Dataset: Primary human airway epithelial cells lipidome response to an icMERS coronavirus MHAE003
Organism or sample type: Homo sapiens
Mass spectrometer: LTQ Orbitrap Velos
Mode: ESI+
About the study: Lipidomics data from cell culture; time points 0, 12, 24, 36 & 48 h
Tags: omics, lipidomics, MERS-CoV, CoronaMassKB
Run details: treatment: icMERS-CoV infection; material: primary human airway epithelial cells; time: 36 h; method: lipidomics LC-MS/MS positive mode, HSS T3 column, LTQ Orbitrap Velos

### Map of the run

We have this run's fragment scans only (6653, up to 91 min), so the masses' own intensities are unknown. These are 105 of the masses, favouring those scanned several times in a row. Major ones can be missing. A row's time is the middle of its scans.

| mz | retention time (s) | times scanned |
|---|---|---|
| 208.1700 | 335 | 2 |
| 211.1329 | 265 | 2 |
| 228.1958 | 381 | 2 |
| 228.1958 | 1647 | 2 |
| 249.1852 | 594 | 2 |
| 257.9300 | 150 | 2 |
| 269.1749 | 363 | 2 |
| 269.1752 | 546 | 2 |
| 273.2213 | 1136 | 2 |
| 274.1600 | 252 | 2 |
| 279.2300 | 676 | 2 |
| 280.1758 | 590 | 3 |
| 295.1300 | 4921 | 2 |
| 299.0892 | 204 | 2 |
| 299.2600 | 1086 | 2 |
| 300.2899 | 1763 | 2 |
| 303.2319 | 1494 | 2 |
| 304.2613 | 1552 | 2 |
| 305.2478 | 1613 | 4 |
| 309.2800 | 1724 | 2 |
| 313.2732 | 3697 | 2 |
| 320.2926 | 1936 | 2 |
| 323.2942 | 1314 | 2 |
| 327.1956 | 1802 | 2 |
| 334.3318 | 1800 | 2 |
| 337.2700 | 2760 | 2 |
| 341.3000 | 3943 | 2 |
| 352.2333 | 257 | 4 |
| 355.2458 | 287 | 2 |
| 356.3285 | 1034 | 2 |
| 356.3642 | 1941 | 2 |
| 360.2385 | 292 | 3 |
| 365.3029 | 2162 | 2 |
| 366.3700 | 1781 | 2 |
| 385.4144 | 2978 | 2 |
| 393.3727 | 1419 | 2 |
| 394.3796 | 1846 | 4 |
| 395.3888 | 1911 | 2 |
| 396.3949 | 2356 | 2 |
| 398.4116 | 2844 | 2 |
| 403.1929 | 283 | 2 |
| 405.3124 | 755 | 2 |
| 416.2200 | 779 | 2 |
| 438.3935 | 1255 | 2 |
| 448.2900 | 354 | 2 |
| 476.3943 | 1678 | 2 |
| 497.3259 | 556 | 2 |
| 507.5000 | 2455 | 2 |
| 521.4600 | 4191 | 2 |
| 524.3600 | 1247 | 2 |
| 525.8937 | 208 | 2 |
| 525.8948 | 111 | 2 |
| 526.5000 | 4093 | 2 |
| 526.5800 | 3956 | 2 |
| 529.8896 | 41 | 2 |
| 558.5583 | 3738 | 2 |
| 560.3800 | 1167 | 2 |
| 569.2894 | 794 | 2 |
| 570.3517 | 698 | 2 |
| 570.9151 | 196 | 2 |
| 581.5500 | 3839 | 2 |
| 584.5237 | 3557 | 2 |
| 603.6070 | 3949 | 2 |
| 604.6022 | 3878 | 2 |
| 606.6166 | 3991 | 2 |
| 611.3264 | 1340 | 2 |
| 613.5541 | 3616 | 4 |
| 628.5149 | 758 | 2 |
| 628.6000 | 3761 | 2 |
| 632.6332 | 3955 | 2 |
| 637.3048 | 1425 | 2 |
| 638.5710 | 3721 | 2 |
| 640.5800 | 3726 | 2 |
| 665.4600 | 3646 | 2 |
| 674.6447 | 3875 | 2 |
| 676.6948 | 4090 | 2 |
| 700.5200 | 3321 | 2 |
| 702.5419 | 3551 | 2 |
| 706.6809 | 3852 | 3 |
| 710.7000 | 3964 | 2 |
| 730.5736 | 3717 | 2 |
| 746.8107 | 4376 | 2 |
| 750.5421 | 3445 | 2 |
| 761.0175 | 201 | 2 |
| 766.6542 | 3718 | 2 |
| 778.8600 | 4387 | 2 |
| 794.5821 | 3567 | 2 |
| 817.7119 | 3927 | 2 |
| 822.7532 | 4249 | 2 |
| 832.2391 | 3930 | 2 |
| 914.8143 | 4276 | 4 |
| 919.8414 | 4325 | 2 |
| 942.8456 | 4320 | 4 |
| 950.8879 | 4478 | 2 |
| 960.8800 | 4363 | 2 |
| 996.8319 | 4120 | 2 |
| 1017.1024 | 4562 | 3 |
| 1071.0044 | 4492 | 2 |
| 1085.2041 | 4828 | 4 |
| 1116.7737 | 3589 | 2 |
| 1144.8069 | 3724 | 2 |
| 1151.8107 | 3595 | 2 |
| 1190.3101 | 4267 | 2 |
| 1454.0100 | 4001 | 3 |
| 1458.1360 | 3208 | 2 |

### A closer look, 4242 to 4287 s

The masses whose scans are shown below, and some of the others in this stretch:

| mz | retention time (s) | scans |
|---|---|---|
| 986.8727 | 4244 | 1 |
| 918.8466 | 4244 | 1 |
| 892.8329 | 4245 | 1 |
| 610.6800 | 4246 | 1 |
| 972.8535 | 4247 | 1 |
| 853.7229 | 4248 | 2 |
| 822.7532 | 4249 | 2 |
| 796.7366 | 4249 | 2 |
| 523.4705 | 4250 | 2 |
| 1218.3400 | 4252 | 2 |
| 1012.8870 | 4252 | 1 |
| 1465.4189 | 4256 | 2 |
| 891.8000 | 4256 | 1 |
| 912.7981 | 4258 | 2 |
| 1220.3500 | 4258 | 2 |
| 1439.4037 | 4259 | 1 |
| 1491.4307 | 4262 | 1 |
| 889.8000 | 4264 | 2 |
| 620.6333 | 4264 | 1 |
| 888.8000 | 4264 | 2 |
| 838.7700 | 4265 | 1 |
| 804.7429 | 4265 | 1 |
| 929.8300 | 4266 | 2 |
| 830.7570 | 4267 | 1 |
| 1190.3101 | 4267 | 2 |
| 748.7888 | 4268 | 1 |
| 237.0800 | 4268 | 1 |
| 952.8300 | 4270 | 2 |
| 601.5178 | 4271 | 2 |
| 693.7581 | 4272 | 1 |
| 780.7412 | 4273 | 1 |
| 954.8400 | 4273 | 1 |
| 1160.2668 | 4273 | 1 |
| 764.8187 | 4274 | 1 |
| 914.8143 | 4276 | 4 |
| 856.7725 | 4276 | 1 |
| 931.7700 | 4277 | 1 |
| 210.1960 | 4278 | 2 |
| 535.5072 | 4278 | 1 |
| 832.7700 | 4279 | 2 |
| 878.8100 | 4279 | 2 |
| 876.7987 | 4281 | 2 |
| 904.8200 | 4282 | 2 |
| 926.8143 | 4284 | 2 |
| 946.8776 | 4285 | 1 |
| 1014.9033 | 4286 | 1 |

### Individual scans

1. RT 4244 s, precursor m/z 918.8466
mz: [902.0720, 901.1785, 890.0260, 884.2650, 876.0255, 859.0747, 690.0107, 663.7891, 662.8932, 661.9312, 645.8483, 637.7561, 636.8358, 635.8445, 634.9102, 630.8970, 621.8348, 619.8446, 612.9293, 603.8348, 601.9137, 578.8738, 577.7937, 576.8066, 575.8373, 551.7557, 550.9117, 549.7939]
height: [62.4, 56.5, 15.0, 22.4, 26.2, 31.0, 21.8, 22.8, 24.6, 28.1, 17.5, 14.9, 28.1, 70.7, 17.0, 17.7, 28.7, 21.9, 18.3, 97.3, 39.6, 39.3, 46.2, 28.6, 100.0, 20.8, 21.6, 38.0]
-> Tentative composition C58H112NO6+.

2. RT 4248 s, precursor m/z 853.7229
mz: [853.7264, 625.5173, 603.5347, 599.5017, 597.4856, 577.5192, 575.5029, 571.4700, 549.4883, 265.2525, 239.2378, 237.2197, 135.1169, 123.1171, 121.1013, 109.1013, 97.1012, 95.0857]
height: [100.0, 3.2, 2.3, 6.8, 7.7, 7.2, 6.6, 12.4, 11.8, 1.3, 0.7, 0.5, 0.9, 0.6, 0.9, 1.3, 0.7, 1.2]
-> Likely formula C53H98O6 ([M+Na]+, ion C53H98NaO6+).
Assigned peaks:
- 95.0857: C7H11+
- 97.1012: C7H13+
- 109.1013: C8H13+
- 121.1013: C9H13+
- 123.1171: C9H15+
- 135.1169: C10H15+
- 239.2378: C16H31O+
- 265.2525: C18H33O+
- 597.4856: C37H66NaO4+
- 625.5173: C39H70NaO4+
- 853.7264: precursor

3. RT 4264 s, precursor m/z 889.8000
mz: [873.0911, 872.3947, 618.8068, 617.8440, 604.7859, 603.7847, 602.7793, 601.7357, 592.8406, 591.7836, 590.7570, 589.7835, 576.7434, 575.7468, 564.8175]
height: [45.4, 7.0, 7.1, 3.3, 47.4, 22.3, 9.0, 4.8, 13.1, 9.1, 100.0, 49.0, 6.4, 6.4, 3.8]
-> Composition C56H106NO6+; not identified further. The selected precursor is its M+1 isotope peak.

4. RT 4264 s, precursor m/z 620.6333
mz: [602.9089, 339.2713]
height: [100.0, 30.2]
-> Tentative composition C41H82NO2+. This scan alone may not settle the call.

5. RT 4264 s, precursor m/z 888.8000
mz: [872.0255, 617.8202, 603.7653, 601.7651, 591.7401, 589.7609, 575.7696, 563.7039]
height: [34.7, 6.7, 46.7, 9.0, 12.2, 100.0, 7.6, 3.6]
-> Tentative composition C56H106NO6+.

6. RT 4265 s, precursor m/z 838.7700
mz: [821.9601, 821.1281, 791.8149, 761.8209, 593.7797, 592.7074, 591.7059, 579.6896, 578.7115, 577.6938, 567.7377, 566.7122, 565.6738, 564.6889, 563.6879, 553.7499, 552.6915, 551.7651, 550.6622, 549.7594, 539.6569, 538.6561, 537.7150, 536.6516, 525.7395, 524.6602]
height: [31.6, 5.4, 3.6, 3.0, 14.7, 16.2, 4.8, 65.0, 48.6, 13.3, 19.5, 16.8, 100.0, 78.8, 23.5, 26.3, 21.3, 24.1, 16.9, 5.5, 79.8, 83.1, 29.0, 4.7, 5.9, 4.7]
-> Tentative composition C52H102NO6+. The selected precursor is its M+2 isotope peak.

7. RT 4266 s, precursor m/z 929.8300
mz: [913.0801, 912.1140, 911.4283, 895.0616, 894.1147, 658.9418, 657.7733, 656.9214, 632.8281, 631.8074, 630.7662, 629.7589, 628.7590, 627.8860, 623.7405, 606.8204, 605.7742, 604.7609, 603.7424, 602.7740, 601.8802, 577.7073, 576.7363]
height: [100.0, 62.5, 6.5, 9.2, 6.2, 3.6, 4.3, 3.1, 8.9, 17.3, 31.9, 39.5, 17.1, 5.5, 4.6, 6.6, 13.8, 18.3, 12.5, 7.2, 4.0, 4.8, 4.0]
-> Tentative composition C58H109N2O6+. Another ion of the same compound would help confirm this.

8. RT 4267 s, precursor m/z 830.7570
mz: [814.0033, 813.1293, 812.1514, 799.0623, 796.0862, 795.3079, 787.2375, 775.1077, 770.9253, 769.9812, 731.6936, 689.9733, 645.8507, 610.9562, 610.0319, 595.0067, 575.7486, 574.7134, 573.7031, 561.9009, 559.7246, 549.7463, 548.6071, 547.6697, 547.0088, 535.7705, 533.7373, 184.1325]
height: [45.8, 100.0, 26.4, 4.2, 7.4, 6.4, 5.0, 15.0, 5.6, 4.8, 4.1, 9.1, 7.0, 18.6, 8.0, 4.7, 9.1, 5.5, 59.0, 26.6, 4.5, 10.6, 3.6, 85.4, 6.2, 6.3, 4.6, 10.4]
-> Tentative composition C53H100NO5+. This scan alone may not settle the call.

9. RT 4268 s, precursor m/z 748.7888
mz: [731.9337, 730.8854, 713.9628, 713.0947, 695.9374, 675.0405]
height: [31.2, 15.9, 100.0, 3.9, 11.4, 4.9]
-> Tentative composition C50H102NO2+. This scan alone may not settle the call. Some main peaks are unassigned, so the spectrum may be mixed.

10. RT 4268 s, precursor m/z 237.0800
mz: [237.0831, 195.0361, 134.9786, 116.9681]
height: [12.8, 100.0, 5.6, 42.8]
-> Reads as inorganic or metal-containing ion.

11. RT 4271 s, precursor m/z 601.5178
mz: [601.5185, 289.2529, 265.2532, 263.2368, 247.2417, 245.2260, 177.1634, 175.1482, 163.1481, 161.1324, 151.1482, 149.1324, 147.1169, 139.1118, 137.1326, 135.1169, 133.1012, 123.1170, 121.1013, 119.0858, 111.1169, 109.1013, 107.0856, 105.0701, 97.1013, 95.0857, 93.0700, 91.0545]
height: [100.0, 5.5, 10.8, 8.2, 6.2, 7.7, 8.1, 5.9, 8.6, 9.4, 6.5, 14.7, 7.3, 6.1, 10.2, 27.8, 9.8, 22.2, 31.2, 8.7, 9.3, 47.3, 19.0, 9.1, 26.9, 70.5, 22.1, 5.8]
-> Likely formula C39H70O5 ([M+H-H2O]+, ion C39H69O4+).
Assigned peaks:
- 91.0545: C7H7+
- 93.0700: C7H9+
- 95.0857: C7H11+
- 97.1013: C7H13+
- 105.0701: C8H9+
- 107.0856: C8H11+
- 109.1013: C8H13+
- 111.1169: C8H15+
- 119.0858: C9H11+
- 121.1013: C9H13+
- 123.1170: C9H15+
- 133.1012: C10H13+
- 135.1169: C10H15+
- 137.1326: C10H17+
- 139.1118: C9H15O+
- 147.1169: C11H15+
- 149.1324: C11H17+
- 151.1482: C11H19+
- 161.1324: C12H17+
- 163.1481: C12H19+
- 175.1482: C13H19+
- 177.1634: C13H21+
- 245.2260: C18H29+
- 247.2417: C18H31+
- 263.2368: C18H31O+
- 265.2532: C18H33O+
- 289.2529: C20H33O+
- 601.5185: precursor

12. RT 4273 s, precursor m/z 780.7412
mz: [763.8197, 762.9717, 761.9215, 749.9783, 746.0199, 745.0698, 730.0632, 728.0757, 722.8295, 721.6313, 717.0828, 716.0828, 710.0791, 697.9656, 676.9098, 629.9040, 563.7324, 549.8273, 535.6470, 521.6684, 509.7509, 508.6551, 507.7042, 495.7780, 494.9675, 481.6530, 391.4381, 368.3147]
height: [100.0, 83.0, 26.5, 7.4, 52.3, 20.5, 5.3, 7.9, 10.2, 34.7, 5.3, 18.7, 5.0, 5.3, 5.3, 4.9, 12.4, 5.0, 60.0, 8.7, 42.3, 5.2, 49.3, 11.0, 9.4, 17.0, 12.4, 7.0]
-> Tentative composition C49H98NO5+.

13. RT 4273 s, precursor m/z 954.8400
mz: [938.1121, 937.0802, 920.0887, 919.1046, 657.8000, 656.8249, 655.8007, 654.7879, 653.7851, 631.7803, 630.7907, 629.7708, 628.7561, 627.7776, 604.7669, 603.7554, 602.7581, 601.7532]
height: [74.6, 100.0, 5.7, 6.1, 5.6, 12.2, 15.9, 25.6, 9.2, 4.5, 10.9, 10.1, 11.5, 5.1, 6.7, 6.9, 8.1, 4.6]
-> Tentative composition C61H110NO6+. The selected precursor is its M+2 isotope peak.

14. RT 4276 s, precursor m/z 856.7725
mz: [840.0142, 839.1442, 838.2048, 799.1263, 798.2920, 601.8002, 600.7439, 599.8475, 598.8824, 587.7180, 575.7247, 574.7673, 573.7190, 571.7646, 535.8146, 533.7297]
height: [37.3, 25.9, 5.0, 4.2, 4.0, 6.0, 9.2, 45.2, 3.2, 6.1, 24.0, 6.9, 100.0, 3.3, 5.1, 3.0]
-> Tentative composition C55H102NO5+. This scan alone may not settle the call.

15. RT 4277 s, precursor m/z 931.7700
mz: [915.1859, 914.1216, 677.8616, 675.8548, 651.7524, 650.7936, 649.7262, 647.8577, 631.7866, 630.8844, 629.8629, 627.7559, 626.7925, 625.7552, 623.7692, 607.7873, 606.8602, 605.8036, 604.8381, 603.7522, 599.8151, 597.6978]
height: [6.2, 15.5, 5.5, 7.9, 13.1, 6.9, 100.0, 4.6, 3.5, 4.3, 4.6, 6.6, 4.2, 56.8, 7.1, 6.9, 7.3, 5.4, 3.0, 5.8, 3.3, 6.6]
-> Likely formula C59H104O6 ([M+Na]+, ion C59H104NaO6+). Class: Glycerolipids. This scan alone may not settle the call.
Assigned peaks:
- 649.7262: C45H93O+

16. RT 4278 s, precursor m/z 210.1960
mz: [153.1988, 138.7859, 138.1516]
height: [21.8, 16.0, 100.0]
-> Composition C12H24N3+; not identified further. This scan alone may not settle the call. Some main peaks are unassigned, so the spectrum may be mixed.

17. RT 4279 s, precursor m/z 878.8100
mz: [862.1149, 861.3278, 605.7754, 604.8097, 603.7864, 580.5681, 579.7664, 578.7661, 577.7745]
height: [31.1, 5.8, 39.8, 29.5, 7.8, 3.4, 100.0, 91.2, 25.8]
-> Tentative composition C55H106NO6+. The selected precursor is its M+2 isotope peak.

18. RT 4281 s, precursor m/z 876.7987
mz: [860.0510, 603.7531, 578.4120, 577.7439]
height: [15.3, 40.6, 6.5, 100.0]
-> Tentative composition C55H106NO6+.

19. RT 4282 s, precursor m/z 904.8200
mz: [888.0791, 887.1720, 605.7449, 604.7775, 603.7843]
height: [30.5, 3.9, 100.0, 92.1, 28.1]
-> Tentative composition C57H108NO6+. The selected precursor is its M+2 isotope peak.

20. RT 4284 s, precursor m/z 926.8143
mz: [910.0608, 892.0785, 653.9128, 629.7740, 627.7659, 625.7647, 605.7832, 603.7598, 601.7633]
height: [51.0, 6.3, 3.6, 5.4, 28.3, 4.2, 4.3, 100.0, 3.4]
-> Tentative composition C59H108NO6+.

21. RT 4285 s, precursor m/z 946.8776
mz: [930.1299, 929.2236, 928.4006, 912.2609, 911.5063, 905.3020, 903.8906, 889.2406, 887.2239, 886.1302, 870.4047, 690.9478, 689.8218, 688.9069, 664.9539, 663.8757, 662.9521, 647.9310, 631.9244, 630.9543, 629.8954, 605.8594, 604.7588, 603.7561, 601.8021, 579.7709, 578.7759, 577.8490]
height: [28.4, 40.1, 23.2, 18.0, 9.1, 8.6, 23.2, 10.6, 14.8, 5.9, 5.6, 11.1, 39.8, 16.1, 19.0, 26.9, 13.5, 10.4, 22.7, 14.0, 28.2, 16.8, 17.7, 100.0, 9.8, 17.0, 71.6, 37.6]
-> Tentative composition C60H116NO6+.

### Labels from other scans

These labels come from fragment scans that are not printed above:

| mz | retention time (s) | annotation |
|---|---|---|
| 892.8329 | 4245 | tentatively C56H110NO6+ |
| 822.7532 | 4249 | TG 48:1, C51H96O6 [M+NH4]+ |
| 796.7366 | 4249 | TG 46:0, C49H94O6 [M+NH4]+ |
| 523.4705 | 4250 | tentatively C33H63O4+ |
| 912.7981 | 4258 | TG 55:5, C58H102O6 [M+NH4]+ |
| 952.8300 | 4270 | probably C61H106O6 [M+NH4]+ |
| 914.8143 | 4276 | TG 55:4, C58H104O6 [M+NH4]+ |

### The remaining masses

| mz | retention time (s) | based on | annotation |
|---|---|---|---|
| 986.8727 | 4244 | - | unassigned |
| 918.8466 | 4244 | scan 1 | tentatively C58H112NO6+ |
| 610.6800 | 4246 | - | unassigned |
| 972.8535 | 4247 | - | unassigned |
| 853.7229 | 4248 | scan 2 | probably C53H98O6 [M+Na]+ |
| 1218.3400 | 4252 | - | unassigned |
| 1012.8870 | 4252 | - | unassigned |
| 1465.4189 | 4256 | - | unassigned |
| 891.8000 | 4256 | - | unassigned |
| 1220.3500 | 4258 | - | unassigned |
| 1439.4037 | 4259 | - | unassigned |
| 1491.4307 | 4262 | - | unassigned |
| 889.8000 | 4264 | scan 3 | perhaps an isotope peak of C56H106NO6+ |
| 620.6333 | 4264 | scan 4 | tentatively C41H82NO2+ |
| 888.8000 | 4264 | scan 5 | tentatively C56H106NO6+ |
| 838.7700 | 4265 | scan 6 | perhaps an isotope peak of C52H102NO6+ |
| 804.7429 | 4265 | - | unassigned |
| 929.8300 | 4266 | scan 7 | tentatively C58H109N2O6+ |
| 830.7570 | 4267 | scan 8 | tentatively C53H100NO5+ |
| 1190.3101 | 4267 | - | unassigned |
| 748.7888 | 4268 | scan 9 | tentatively C50H102NO2+ (the spectrum may be mixed) |
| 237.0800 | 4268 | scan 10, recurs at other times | probably an inorganic or metal-containing ion (perhaps background, or a peak's tail) |
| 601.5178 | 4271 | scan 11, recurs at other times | probably C39H70O5 [M+H-H2O]+ (perhaps background, or a peak's tail) |
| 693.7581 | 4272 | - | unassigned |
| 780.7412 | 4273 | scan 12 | tentatively C49H98NO5+ |
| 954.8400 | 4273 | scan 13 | perhaps an isotope peak of C61H110NO6+ |
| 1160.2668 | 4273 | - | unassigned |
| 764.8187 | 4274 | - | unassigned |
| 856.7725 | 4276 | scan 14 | tentatively C55H102NO5+ |
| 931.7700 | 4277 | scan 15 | probably C59H104O6 [M+Na]+ |
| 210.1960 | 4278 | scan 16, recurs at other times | probably C12H24N3+ (the spectrum may be mixed) (perhaps background, or a peak's tail) |
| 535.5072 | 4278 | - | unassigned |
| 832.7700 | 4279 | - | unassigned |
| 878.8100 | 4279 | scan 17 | perhaps an isotope peak of C55H106NO6+ |
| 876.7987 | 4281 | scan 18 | tentatively C55H106NO6+ |
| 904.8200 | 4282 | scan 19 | perhaps an isotope peak of C57H108NO6+ |
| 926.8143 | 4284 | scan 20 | tentatively C59H108NO6+ |
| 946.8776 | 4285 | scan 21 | tentatively C60H116NO6+ |
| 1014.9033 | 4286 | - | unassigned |